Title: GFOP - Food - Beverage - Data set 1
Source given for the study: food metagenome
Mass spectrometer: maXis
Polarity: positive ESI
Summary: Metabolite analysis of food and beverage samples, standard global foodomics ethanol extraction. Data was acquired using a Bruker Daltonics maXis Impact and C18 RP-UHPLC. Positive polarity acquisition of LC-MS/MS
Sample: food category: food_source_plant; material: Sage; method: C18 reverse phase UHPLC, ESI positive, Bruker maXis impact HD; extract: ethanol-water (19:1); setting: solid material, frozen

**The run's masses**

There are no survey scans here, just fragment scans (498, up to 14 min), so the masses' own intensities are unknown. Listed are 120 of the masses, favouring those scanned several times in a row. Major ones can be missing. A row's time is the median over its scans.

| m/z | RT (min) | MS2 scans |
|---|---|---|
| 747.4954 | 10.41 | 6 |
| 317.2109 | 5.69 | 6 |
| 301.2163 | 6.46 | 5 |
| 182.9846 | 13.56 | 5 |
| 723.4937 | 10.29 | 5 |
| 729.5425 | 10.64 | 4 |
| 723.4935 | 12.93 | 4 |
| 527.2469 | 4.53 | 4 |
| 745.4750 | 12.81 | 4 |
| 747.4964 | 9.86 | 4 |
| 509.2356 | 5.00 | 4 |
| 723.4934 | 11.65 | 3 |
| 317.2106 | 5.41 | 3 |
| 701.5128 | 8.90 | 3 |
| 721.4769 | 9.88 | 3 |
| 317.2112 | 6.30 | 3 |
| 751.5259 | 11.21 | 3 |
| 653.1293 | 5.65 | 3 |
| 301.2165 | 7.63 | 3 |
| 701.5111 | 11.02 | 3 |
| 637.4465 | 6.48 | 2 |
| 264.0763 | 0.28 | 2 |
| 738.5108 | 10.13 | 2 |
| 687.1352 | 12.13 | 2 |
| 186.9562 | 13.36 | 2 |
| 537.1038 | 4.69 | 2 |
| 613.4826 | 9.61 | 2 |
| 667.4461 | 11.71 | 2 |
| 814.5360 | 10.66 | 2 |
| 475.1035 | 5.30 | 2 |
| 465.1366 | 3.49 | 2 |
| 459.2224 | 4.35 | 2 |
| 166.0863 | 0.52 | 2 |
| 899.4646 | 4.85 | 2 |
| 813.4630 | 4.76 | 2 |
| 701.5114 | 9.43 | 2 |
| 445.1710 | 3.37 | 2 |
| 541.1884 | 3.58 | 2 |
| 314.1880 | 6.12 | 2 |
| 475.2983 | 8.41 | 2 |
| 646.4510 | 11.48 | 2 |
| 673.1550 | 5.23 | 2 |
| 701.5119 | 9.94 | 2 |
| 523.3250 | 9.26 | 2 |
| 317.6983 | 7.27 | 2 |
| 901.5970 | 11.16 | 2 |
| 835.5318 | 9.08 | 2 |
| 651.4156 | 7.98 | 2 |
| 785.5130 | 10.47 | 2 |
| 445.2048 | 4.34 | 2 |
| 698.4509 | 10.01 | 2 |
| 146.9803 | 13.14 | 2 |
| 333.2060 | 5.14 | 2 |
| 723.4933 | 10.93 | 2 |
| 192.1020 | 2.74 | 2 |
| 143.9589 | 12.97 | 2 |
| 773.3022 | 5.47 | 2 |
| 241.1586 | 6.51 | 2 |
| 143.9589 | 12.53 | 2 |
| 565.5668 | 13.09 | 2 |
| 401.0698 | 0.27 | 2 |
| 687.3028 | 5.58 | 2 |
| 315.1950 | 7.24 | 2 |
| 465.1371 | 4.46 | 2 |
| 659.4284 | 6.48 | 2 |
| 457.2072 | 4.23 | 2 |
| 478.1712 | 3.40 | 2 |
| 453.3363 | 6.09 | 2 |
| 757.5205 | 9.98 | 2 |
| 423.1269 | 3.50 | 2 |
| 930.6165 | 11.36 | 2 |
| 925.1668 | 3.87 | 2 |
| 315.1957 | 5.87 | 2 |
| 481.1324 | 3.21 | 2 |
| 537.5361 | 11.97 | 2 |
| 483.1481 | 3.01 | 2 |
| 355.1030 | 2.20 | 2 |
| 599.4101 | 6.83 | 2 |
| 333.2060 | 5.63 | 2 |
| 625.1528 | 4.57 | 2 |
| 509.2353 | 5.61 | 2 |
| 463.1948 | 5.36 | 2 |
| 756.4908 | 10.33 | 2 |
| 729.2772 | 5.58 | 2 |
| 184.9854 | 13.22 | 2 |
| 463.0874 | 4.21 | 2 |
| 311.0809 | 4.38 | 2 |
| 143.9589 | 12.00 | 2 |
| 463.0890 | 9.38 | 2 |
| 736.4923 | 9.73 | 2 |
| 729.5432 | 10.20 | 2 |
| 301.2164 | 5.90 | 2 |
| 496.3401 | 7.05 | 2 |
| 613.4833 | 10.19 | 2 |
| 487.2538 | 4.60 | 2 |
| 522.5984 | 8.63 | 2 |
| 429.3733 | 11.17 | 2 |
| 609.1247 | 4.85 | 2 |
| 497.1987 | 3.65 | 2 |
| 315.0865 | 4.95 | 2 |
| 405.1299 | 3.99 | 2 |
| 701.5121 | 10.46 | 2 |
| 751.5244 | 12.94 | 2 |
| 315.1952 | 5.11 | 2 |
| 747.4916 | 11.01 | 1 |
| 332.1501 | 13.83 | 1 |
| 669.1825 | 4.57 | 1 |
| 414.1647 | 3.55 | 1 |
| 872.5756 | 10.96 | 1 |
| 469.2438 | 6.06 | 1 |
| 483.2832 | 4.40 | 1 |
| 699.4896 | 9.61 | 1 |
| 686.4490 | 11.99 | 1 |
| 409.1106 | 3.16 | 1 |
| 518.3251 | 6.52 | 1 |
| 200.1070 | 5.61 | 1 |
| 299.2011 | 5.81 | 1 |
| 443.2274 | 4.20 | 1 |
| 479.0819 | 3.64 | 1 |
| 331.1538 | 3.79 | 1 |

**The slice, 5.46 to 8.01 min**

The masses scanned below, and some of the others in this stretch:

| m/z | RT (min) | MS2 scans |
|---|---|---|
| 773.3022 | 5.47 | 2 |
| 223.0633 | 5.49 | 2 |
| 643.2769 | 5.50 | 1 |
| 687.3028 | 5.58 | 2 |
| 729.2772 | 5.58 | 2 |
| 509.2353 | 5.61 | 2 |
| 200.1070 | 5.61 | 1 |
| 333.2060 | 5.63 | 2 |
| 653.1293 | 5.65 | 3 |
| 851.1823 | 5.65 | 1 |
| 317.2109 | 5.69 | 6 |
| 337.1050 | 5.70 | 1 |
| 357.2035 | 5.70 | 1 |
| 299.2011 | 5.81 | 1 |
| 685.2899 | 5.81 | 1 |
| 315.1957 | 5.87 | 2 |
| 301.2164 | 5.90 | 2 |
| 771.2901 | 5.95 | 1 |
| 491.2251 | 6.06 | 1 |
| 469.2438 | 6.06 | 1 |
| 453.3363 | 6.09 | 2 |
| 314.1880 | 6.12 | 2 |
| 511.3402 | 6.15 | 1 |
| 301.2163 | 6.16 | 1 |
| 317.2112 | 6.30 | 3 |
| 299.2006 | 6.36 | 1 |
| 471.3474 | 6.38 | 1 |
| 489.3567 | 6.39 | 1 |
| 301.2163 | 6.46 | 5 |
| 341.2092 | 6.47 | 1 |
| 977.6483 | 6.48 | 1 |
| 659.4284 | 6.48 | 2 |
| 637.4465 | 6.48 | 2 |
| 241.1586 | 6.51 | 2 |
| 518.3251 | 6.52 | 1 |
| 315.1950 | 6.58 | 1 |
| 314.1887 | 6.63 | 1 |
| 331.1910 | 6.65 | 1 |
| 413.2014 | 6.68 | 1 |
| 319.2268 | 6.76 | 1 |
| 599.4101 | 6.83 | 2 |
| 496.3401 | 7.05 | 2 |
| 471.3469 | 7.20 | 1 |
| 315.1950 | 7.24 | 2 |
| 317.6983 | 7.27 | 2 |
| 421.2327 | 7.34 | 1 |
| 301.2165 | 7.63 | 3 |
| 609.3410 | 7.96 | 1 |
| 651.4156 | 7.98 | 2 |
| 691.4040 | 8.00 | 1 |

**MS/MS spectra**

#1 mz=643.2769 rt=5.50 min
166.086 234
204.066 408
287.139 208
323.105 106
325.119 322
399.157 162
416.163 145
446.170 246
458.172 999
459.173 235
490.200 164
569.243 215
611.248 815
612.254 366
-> [M+H]+ of C35H38N4O8. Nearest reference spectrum Ep-PxB-6, C=CC1=C(C)C(=Cc2[nH]c(C3c4[nH]c(Cc5[nH]c(C=O)c(C)c5CCO)c(C)c4C(=O)C3C(=O)OC)c(CCC(=O)O)c2C)NC1=O; the fit is partial, so an isomer is as likely.
Fragment ions: 166.086 C9H12NO2+; 204.066 C11H10NO3+; 287.139 C16H19N2O3+; 325.119 C18H17N2O4+; 399.157 C24H21N3O3+•; 446.170 C25H24N3O5+; 458.172 C26H24N3O5+; 569.243 C34H35NO7+•; 611.248 C34H35N4O7+ (loss of CH4O)

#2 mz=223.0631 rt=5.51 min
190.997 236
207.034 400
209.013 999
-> Probably not a sample metabolite as such: iron adduct ion, FeC7H19O4+. (p = 0.79)

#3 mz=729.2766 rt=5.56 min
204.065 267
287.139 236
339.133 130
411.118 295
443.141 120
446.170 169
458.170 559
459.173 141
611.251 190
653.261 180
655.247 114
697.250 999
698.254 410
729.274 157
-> [M+H]+ of C38H40N4O11, probably Sao-PxB, C=CC1=C(C)C(=Cc2[nH]c(C3c4[nH]c(Cc5[nH]c(C=O)c(C)c5CCOC(=O)CC(=O)O)c(C)c4C(=O)C3C(=O)OC)c(CCC(=O)O)c2C)NC1=O. (p = 0.75). Class: Tetrapyrroles and derivatives.
Structure candidates for C38H40N4O11 [M+H]+, most likely first: Sao-PxB, C=CC1=C(C)C(=Cc2[nH]c(C3c4[nH]c(Cc5[nH]c(C=O)c(C)c5CCOC(=O)CC(=O)O)c(C)c4C(=O)C3C(=O)OC)c(CCC(=O)O)c2C)NC1=O 75%; not listed 25%
Fragment ions: 204.065 C11H10NO3+; 287.139 C16H19N2O3+ (piece *c1[nH]c(C=C2NC(=O)C(C=C)=C2C)c(C)c1CCC(=O)O); 339.133 C19H19N2O4+; 411.118 C21H19N2O7+; 443.141 C17H23N4O10+; 446.170 C25H24N3O5+; 458.170 C26H24N3O5+; 653.261 C36H37N4O8+ (loss of C2H4O3); 697.250 C37H37N4O10+ (loss of CH4O); 729.274 C38H41N4O11+ precursor

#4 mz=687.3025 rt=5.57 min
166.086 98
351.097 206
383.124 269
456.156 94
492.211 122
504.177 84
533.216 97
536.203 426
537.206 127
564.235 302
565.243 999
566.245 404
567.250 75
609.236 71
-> C37H43N4O9+; most likely C37H42N4O9 as [M+H]+. No structure assigned. (p = 0.86). Class: Tetrapyrroles and derivatives.
Fragment ions: 166.086 C9H12NO2+; 351.097 C19H15N2O5+; 383.124 C20H19N2O6+; 456.156 C26H22N3O5+; 492.211 C27H30N3O6+; 504.177 C27H26N3O7+; 533.216 C31H33O8+; 536.203 C28H30N3O8+; 564.235 C30H34N3O8+

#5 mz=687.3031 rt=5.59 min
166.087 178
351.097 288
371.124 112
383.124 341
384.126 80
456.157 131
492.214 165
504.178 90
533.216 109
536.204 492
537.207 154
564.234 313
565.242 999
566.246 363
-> C37H43N4O9+; most likely C37H42N4O9 as [M+H]+. No structure assigned. (p = 0.86). Class: Tetrapyrroles and derivatives.
Fragment ions: 166.087 C9H12NO2+; 351.097 C19H15N2O5+; 371.124 C19H19N2O6+; 383.124 C20H19N2O6+; 492.214 C27H30N3O6+; 504.178 C27H26N3O7+; 533.216 C31H33O8+; 564.234 C30H34N3O8+

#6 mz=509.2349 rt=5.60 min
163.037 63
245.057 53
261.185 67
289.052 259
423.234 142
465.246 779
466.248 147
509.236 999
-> C24H38NaO10+; most likely C24H38O10 as [M+Na]+. No structure assigned. (p = 0.92).
Fragment ions: 163.037 C7H8NaO3+; 261.185 C17H25O2+; 423.234 C21H36NaO7+ (loss of C3H2O3); 465.246 C23H38NaO8+ (loss of CO2); 509.236 C24H38NaO10+ precursor

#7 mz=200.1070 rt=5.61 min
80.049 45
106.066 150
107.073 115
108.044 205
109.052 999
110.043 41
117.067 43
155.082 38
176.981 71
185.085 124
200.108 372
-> C13H14NO+; most likely C13H13NO as [M+H]+. No structure assigned. (p = 0.99). Class: Benzene and substituted derivatives.
Fragment ions: 80.049 C5H6N+; 106.066 C7H8N+ (loss of C6H6O); 107.073 C7H9N+•; 108.044 C6H6NO+ (loss of C7H8); 109.052 C6H7NO+•; 200.108 C13H14NO+ precursor

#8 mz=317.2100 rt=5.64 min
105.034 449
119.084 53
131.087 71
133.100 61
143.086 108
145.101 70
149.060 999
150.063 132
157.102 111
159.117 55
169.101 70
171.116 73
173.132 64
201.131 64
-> Best ion formula, uncertain: C20H29O3+. This scan alone may not settle the call. (p = 0.87).
Structure candidates for C20H28O3 [M+H]+, most likely first: 12-Hydroxydehydroabietic Acid, CC(C)c1cc2c(cc1O)C1(C)CCCC(C)(C(=O)O)C1CC2 16%; not listed 84%
Fragment ions: 105.034 C7H5O+; 133.100 C10H13+; 143.086 C11H11+; 145.101 C11H13+; 149.060 C9H9O2+; 157.102 C12H13+; 159.117 C12H15+; 169.101 C13H13+; 171.116 C13H15+; 173.132 C13H17+

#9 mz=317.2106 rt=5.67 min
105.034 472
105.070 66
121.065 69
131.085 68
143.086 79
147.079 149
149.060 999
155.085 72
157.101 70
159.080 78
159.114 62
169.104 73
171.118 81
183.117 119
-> Best ion formula, uncertain: C20H29O3+. (p = 0.57).
Fragment ions: 105.034 C7H5O+; 105.070 C8H9+; 121.065 C8H9O+; 131.085 C10H11+; 143.086 C11H11+; 149.060 C9H9O2+; 155.085 C12H11+; 157.101 C12H13+; 159.080 C11H11O+; 183.117 C14H15+

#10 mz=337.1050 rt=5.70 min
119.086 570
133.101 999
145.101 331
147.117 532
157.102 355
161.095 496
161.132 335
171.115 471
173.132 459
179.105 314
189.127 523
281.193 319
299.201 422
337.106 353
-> Best ion formula, uncertain: C18H18NaO5+. This ion alone may not settle the call.

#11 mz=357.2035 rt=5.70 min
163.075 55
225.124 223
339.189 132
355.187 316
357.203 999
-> Composition C20H30NaO4+; not identified further.

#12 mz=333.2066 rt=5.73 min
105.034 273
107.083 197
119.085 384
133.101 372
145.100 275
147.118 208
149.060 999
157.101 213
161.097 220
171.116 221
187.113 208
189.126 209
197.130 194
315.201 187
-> Composition C20H29O4+; not identified further. (p = 0.99).
Fragment ions: 105.034 C7H5O+; 119.085 C9H11+; 133.101 C10H13+; 145.100 C11H13+; 147.118 C11H15+; 149.060 C9H9O2+; 157.101 C12H13+; 161.097 C11H13O+

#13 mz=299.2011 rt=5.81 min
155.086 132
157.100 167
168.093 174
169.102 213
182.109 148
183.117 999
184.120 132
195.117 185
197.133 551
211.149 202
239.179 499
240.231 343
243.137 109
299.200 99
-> Composition C20H27O2+; not identified further. (p = 0.99).
Fragment ions: 155.086 C12H11+; 157.100 C12H13+; 168.093 C13H12+•; 169.102 C13H13+; 182.109 C14H14+•; 183.117 C14H15+; 195.117 C15H15+; 197.133 C15H17+; 211.149 C16H19+ (loss of C4H8O2); 239.179 C18H23+ (loss of C2H4O2); 243.137 C16H19O2+ (loss of C4H8); 299.200 C20H27O2+ precursor

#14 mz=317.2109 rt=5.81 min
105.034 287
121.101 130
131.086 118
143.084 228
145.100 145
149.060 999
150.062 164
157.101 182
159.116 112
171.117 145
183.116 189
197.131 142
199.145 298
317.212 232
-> Composition C20H29O3+; not identified further. (p = 0.99).
Fragment ions: 105.034 C7H5O+; 121.101 C9H13+; 131.086 C10H11+; 145.100 C11H13+; 149.060 C9H9O2+; 157.101 C12H13+; 159.116 C12H15+; 171.117 C13H15+; 183.116 C14H15+; 317.212 C20H29O3+ precursor

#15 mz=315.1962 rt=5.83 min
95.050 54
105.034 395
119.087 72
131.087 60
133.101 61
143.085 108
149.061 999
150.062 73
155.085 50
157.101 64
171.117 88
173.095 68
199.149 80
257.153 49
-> Best ion formula, uncertain: C20H27O3+. (p = 0.84).
Structure candidates for C20H26O3 [M+H]+, most likely first: Estradiol acetate, CC(=O)Oc1ccc2c(c1)CCC1C2CCC2(C)C(O)CCC12 25%; not listed 75%
Fragment ions: 95.050 C6H7O+; 105.034 C7H5O+; 133.101 C10H13+; 143.085 C11H11+; 149.061 C9H9O2+; 155.085 C12H11+; 157.101 C12H13+; 171.117 C13H15+; 173.095 C12H13O+; 257.153 C17H21O2+ (loss of C3H6O)

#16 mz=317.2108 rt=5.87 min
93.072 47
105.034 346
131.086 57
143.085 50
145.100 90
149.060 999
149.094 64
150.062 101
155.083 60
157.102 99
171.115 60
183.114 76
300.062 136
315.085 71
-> Composition C20H29O3+; not identified further. This scan alone may not settle the call. (p = 0.97).
Fragment ions: 105.034 C7H5O+; 131.086 C10H11+; 143.085 C11H11+; 149.060 C9H9O2+; 157.102 C12H13+

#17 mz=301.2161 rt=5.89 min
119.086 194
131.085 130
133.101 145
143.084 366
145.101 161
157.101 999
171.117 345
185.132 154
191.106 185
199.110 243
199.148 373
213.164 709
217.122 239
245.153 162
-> Composition C20H29O2+; not identified further. (p = 1.00).
Fragment ions: 119.086 C9H11+; 131.085 C10H11+; 133.101 C10H13+; 145.101 C11H13+; 157.101 C12H13+; 171.117 C13H15+; 185.132 C14H17+; 191.106 C12H15O2+; 199.148 C15H19+; 213.164 C16H21+ (loss of C4H8O2); 217.122 C14H17O2+ (loss of C6H12); 245.153 C16H21O2+ (loss of C4H8)

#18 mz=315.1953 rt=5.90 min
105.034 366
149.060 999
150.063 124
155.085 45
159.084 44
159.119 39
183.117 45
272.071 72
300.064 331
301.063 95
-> Best ion formula, uncertain: C20H27O3+. This scan alone may not settle the call. (p = 0.83).
Structure candidates for C20H26O3 [M+H]+, most likely first: Estradiol acetate, CC(=O)Oc1ccc2c(c1)CCC1C2CCC2(C)C(O)CCC12 18%; not listed 82%
Fragment ions: 105.034 C7H5O+; 149.060 C9H9O2+; 155.085 C12H11+; 183.117 C14H15+

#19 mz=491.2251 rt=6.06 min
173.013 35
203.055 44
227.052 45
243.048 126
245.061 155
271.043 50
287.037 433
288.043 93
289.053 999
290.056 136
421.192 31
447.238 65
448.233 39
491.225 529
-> C24H36NaO9+; most likely C24H36O9 as [M+Na]+. No structure assigned. (p = 0.93).
Fragment ions: 203.055 C8H11O6+; 227.052 C8H12NaO6+; 243.048 C8H12NaO7+; 271.043 C9H12NaO8+; 287.037 C9H12NaO9+; 289.053 C9H14NaO9+; 491.225 C24H36NaO9+ precursor

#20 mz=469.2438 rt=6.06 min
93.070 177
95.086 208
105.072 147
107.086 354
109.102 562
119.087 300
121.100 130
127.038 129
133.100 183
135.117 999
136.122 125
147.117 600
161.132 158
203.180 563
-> Elutes with scan 19, and the two masses fit one molecule, C24H36O9, as [M+Na]+ there and [M+H]+ here. The ion is then C24H37O9+.
Fragment ions: 93.070 C7H9+; 95.086 C7H11+; 107.086 C8H11+; 109.102 C8H13+; 133.100 C10H13+; 135.117 C10H15+; 147.117 C11H15+; 161.132 C12H17+; 203.180 C15H23+

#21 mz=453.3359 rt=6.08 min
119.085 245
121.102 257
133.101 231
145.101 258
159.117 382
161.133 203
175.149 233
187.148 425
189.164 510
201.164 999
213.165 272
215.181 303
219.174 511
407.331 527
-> Composition C30H45O3+; not identified further. (p = 1.00).
Fragment ions: 119.085 C9H11+; 121.102 C9H13+; 133.101 C10H13+; 145.101 C11H13+; 159.117 C12H15+; 161.133 C12H17+; 175.149 C13H19+; 187.148 C14H19+; 189.164 C14H21+; 201.164 C15H21+; 219.174 C15H23O+; 407.331 C29H43O+ (loss of CH2O2)

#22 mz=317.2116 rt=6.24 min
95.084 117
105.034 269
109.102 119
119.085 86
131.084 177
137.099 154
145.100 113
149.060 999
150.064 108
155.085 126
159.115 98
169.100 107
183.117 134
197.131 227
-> C20H29O3+; most likely C20H28O3 as [M+H]+. No structure assigned. (p = 0.73).
Fragment ions: 105.034 C7H5O+; 119.085 C9H11+; 145.100 C11H13+; 149.060 C9H9O2+; 155.085 C12H11+; 183.117 C14H15+

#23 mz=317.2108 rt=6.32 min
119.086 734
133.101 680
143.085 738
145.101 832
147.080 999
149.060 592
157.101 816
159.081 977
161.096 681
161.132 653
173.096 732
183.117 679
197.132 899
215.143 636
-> Composition C20H29O3+; not identified further. (p = 1.00).
Fragment ions: 119.086 C9H11+; 133.101 C10H13+; 143.085 C11H11+; 145.101 C11H13+; 147.080 C10H11O+; 149.060 C9H9O2+; 157.101 C12H13+; 159.081 C11H11O+; 161.096 C11H13O+; 161.132 C12H17+; 173.096 C12H13O+; 183.117 C14H15+; 197.132 C15H17+; 215.143 C15H19O+

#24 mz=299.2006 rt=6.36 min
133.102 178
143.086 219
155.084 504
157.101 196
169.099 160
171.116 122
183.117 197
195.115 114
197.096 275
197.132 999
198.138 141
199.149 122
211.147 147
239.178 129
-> Comes out with scan 22, and together they fit one molecule, C20H28O3, as [M+H]+ there and [M+H-H2O]+ here. So this ion is probably C20H27O2+.
Structure candidates, most likely first: CC(C)c1ccc2c(c1)C(O)CC1C(C)(C(=O)O)CCCC21C as [M+H-H2O]+ 23%; CC(C)c1ccc2c(c1)C=CC1C(C)(C(=O)O)CCCC21C as [M+H]+ 4%; not listed 73%
Fragment ions: 133.102 C10H13+; 143.086 C11H11+; 157.101 C12H13+; 171.116 C13H15+; 183.117 C14H15+; 197.096 C14H13O+; 197.132 C15H17+; 199.149 C15H19+

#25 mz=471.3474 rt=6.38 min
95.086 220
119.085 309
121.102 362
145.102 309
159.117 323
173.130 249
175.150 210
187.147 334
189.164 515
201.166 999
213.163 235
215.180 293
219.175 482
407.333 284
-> C30H47O4+; most likely C30H46O4 as [M+H]+. No structure assigned. (p = 0.80). Class: Prenol lipids.
Structure candidates, most likely first: CC1(C)CCC2(C(=O)O)CCC3(C)C(=CCC4C5(C)CCC(=O)C(C)(CO)C5CCC43C)C2C1 as [M+H]+ 6%; C=C(C)C1CCC2(C(=O)O)CCC3(C)C(CCC4C5(C)CCC(=O)C(C)(C)C5C(O)CC43C)C12 as [M+H]+ 6%; Asiatic Acid, CC1CCC2(C(=O)O)CCC3(C)C(=CCC4C5(C)CC(O)C(O)C(C)(CO)C5CCC43C)C2C1C as [M+H-H2O]+ 3%; not listed 85%
Fragment ions: 95.086 C7H11+; 119.085 C9H11+; 121.102 C9H13+; 145.102 C11H13+; 159.117 C12H15+; 187.147 C14H19+; 189.164 C14H21+; 215.180 C16H23+; 219.175 C15H23O+

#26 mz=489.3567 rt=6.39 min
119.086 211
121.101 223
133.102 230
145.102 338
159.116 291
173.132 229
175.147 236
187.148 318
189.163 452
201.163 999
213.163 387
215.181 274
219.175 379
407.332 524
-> [M+H]+ of C30H48O5; probably euscaphic acid, CC1CCC2(C(=O)O)CCC3(C)C(=CCC4C5(C)CC(O)C(O)C(C)(C)C5CCC43C)C2C1(C)O or a near isomer. (p = 0.89). Class: Prenol lipids.
Structure candidates for C30H48O5 [M+H]+, most likely first: euscaphic acid, CC1CCC2(C(=O)O)CCC3(C)C(=CCC4C5(C)CC(O)C(O)C(C)(C)C5CCC43C)C2C1(C)O 31%; arjunic acid, CC1(C)CCC2(C(=O)O)CCC3(C)C(=CCC4C5(C)CC(O)C(O)C(C)(C)C5CCC43C)C2C1O 7%; CC(C(=O)O)C1(O)CCC2C3=CCC4C5(C)CC(O)C(O)C(C)(C)C5CCC4(C)C3(C)CCC21C 4%; CC1(C)CCC2(C(=O)O)CCC3(C)C(=CCC4C5(C)CC(O)C(O)C(C)(C)C5CCC43C)C2(O)C1 4%; not listed 54%
Fragment ions: 119.086 C9H11+; 121.101 C9H13+; 133.102 C10H13+; 145.102 C11H13+; 159.116 C12H15+; 173.132 C13H17+; 175.147 C13H19+; 187.148 C14H19+; 189.163 C14H21+; 201.163 C15H21+; 213.163 C16H21+; 219.175 C15H23O+; 407.332 C29H43O+

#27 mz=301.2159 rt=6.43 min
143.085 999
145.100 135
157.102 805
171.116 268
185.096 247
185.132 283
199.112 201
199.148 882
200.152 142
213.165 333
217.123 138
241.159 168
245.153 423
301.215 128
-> Composition C20H29O2+; not identified further. (p = 1.00).
Fragment ions: 143.085 C11H11+; 145.100 C11H13+; 157.102 C12H13+; 171.116 C13H15+; 185.096 C13H13O+; 185.132 C14H17+; 199.112 C14H15O+; 199.148 C15H19+; 213.165 C16H21+ (loss of C4H8O2); 217.123 C14H17O2+ (loss of C6H12); 241.159 C17H21O+ (loss of C3H8O); 245.153 C16H21O2+ (loss of C4H8); 301.215 C20H29O2+ precursor

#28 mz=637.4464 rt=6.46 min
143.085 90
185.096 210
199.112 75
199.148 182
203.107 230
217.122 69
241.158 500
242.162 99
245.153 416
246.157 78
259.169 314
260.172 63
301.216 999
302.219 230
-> Composition C40H61O6+; not identified further. (p = 1.00).
Fragment ions: 143.085 C11H11+; 185.096 C13H13O+; 199.112 C14H15O+; 199.148 C15H19+; 203.107 C13H15O2+; 217.122 C14H17O2+; 241.158 C17H21O+; 245.153 C16H21O2+; 259.169 C17H23O2+; 301.216 C20H29O2+

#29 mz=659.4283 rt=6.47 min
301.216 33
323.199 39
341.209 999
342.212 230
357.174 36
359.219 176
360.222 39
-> Composition C40H60NaO6+; not identified further. (p = 0.98).
Fragment ions: 341.209 C20H30NaO3+; 359.219 C20H32NaO4+

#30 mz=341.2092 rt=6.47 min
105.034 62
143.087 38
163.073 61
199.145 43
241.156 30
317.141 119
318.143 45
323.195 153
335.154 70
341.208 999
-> Composition C20H30NaO3+; not identified further. This ion alone may not settle the call.

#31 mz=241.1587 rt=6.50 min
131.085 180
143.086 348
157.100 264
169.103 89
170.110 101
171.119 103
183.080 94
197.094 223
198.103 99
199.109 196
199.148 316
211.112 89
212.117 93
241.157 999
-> Neutral losses: C2H2O to 199.148. Low-mass fragments fit 143.086 C11H11+, 131.085 C10H11+.

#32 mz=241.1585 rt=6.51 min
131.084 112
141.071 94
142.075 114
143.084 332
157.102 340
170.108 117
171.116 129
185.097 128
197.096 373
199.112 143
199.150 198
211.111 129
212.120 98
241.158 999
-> Neutral losses: C3H6 to 199.112. Low-mass fragments fit 157.102 C12H13+.

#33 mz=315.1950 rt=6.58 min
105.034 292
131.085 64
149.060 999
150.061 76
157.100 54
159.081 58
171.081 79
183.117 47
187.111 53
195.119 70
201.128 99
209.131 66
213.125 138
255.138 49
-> Best ion formula, uncertain: C20H27O3+. (p = 0.84).
Structure candidates for C20H26O3 [M+H]+, most likely first: Estradiol acetate, CC(=O)Oc1ccc2c(c1)CCC1C2CCC2(C)C(O)CCC12 10%; COc1cc2c(ccc1=O)C1CCC3(C)C(O)CCC3C1CC2 5%; COc1cc2c(ccc1=O)CCC1C2CCC2(C)C(O)CCC12 3%; not listed 82%
Fragment ions: 105.034 C7H5O+; 131.085 C10H11+; 149.060 C9H9O2+; 157.100 C12H13+; 159.081 C11H11O+; 171.081 C12H11O+; 183.117 C14H15+; 187.111 C13H15O+; 201.128 C14H17O+; 255.138 C17H19O2+ (loss of C3H8O)

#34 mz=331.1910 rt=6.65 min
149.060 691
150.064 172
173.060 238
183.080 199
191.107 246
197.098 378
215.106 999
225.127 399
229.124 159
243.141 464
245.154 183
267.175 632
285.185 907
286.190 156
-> Level 3: C20H26O4 | [M+H]+ | carnosol or isomer | CC(C)c1cc2c(c(O)c1O)C13CCCC(C)(C)C1CC2OC3=O. Belongs to Lipids and lipid-like molecules > Prenol lipids.
Fragment ions: 149.060 C9H9O2+; 173.060 C11H9O2+; 183.080 C13H11O+; 191.107 C12H15O2+; 215.106 C14H15O2+; 225.127 C16H17O+; 245.154 C16H21O2+ (loss of C4H6O2); 267.175 C19H23O+ (loss of CH2O2 + H2O); 285.185 C19H25O2+ (loss of CH2O2)

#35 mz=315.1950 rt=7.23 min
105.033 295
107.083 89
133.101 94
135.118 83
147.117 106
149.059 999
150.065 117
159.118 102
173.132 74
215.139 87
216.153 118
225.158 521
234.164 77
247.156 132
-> Best ion formula, uncertain: C20H27O3+. This scan alone may not settle the call. (p = 0.82).
Fragment ions: 105.033 C7H5O+; 133.101 C10H13+; 147.117 C11H15+; 149.059 C9H9O2+; 159.118 C12H15+; 173.132 C13H17+

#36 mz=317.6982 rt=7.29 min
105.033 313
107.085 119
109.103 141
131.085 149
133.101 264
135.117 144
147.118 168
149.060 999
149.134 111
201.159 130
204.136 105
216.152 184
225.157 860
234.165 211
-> Low-mass fragments fit 107.085 C8H11+.

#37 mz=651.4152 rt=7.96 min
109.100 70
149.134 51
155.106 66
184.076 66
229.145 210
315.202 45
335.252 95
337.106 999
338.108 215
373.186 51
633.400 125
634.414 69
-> Unknown.

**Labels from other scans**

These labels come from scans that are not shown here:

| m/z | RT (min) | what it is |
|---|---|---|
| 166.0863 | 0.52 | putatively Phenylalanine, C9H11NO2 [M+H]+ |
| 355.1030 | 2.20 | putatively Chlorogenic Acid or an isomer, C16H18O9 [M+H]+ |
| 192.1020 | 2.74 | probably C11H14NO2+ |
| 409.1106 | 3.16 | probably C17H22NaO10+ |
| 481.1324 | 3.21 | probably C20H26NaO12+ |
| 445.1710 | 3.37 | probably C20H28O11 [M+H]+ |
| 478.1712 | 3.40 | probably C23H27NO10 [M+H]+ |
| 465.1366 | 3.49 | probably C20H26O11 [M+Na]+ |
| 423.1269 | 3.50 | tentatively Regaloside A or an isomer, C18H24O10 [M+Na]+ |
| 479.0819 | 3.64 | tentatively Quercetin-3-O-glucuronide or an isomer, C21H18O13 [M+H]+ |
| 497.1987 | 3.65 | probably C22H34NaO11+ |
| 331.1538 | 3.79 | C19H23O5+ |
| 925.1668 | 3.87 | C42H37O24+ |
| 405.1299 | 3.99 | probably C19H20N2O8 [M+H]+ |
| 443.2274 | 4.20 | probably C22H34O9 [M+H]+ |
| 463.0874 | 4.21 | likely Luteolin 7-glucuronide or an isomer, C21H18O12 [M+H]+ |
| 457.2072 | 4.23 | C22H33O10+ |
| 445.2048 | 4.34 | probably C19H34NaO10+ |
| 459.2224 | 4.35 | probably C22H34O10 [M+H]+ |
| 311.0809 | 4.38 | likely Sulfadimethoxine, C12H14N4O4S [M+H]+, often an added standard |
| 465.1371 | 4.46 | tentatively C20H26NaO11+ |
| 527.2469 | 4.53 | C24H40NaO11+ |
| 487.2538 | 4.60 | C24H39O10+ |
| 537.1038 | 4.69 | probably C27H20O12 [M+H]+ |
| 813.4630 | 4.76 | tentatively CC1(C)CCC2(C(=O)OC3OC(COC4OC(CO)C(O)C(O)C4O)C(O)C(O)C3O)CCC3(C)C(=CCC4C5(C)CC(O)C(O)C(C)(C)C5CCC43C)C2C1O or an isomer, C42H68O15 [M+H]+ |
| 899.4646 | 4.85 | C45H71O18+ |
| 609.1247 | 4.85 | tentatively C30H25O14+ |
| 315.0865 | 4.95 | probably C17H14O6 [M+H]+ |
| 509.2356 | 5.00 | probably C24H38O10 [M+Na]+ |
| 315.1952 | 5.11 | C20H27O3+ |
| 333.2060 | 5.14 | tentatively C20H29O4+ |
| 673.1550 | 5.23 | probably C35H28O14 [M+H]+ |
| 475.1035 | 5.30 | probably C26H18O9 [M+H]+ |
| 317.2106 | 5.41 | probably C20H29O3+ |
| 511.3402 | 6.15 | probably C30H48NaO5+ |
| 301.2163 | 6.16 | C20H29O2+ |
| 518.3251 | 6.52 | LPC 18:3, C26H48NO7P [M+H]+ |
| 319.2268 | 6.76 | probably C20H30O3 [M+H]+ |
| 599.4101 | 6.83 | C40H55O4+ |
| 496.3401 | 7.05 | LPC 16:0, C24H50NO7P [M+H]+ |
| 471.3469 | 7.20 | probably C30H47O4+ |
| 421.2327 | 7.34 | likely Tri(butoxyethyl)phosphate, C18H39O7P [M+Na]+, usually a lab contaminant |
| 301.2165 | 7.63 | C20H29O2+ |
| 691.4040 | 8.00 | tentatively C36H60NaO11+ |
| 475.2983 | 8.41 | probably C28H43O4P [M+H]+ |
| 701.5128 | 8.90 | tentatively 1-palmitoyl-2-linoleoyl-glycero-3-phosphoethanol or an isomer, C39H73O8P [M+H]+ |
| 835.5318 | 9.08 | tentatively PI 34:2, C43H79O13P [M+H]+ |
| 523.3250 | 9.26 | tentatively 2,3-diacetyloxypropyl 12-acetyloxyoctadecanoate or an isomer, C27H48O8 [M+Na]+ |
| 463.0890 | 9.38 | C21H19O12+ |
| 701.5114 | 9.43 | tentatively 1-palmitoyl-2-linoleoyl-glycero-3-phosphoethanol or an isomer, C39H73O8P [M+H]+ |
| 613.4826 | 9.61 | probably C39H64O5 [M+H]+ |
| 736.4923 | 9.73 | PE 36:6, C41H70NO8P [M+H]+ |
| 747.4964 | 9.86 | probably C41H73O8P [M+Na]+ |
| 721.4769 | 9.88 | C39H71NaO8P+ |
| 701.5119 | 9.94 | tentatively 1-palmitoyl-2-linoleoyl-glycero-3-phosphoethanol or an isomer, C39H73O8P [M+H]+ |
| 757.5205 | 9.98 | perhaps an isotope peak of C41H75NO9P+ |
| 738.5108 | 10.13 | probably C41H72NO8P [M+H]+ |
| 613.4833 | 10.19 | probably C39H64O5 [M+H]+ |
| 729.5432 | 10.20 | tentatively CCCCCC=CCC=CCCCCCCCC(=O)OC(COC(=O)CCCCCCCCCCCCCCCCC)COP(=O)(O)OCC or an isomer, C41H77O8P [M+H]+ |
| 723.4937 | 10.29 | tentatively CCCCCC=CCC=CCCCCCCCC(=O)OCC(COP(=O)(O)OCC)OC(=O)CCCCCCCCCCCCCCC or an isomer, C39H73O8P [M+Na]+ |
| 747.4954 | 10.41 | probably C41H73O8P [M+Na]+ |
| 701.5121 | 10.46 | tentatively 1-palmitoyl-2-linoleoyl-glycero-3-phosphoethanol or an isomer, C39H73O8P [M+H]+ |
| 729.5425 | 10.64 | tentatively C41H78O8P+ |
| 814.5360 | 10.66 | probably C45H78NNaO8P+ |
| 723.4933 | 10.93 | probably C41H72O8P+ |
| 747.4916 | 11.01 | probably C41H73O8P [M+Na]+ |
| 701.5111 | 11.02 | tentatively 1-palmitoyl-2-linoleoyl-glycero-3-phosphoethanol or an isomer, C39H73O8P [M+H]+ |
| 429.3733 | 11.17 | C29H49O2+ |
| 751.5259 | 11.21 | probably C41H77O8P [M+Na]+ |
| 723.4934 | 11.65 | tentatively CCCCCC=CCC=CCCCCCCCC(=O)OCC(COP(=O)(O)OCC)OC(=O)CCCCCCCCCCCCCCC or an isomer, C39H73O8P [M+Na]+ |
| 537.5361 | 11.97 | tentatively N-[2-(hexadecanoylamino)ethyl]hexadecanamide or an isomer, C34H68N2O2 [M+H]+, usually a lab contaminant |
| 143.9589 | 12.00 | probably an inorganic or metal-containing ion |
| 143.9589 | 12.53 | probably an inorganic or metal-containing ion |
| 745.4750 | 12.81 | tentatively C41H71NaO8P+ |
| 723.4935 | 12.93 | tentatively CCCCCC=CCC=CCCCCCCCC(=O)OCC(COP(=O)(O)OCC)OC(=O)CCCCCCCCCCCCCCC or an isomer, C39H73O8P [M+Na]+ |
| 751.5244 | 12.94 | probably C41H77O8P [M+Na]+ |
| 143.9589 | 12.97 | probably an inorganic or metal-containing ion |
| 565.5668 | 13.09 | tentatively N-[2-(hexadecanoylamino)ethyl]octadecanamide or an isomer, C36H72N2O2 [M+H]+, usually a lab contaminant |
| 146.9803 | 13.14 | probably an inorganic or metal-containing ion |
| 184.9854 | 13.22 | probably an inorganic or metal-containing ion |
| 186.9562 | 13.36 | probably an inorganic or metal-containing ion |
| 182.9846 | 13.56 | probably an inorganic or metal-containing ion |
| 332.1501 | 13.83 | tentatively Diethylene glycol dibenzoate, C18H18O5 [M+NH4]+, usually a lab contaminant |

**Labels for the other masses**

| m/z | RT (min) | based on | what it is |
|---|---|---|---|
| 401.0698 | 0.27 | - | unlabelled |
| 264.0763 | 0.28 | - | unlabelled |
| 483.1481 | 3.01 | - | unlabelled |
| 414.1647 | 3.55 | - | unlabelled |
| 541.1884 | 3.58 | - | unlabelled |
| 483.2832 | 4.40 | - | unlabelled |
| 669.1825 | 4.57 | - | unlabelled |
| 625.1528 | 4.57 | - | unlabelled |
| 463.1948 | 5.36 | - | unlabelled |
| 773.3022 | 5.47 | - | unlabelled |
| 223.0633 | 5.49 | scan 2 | probably an iron adduct ion |
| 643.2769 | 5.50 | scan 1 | tentatively Ep-PxB-6 or an isomer, C35H38N4O8 [M+H]+ |
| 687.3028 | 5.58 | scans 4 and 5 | probably C37H42N4O9 [M+H]+ |
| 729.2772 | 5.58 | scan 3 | likely Sao-PxB, C38H40N4O11 [M+H]+ |
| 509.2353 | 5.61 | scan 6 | probably C24H38O10 [M+Na]+ |
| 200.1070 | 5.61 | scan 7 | probably C13H13NO [M+H]+ |
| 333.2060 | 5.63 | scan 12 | C20H29O4+ |
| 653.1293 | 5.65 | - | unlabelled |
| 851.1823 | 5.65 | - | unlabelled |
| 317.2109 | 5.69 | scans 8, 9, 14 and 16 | tentatively C20H29O3+ |
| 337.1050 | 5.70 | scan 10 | tentatively C18H18NaO5+ |
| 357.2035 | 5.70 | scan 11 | probably C20H30NaO4+ |
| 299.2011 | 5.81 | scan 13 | C20H27O2+ |
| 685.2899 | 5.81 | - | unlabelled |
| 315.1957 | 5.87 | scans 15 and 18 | tentatively C20H27O3+ |
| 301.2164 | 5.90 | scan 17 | C20H29O2+ |
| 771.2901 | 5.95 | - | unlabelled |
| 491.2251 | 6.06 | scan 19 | probably C24H36O9 [M+Na]+ |
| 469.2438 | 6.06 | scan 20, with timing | probably [M+H]+ of the molecule that gives 491.2251 (C24H36O9) |
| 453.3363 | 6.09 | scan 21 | C30H45O3+ |
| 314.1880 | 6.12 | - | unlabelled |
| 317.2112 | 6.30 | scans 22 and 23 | probably C20H28O3 [M+H]+ |
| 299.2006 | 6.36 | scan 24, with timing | probably [M+H-H2O]+ of the molecule that gives 317.2112 (C20H28O3) |
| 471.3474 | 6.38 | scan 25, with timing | probably [M+H-H2O]+ of the molecule that gives 489.3567 (likely euscaphic acid or an isomer) |
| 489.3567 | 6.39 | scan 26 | likely euscaphic acid or an isomer, C30H48O5 [M+H]+ |
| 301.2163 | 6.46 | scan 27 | C20H29O2+ |
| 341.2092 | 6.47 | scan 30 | probably C20H30NaO3+ |
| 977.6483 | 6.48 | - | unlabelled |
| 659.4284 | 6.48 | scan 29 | C40H60NaO6+ |
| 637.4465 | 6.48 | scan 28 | C40H61O6+ |
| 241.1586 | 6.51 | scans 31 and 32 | unlabelled |
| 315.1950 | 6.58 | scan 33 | tentatively C20H27O3+ |
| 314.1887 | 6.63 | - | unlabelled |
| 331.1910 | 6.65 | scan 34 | tentatively carnosol or an isomer, C20H26O4 [M+H]+ |
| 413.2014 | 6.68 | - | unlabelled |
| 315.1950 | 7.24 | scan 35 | tentatively C20H27O3+ |
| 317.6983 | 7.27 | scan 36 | unlabelled |
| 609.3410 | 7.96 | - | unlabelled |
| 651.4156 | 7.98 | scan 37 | unlabelled |
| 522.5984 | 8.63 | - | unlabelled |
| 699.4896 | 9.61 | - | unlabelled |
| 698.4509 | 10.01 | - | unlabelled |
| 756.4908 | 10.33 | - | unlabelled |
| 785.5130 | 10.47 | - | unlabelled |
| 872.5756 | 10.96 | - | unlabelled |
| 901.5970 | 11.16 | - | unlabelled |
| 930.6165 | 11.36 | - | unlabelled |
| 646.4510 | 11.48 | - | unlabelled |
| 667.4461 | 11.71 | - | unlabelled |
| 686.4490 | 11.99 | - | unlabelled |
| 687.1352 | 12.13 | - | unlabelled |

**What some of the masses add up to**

- At 6.06 min, 2 masses probably come from one molecule, C24H36O9: 491.2251 [M+Na]+ and 469.2438 [M+H]+.
- At 6.30 min, 2 masses probably come from one molecule, C20H28O3: 317.2112 [M+H]+ and 299.2006 [M+H-H2O]+.
- At 6.39 min, 2 masses probably come from one molecule, likely euscaphic acid or an isomer (C30H48O5): 489.3567 [M+H]+ and 471.3474 [M+H-H2O]+.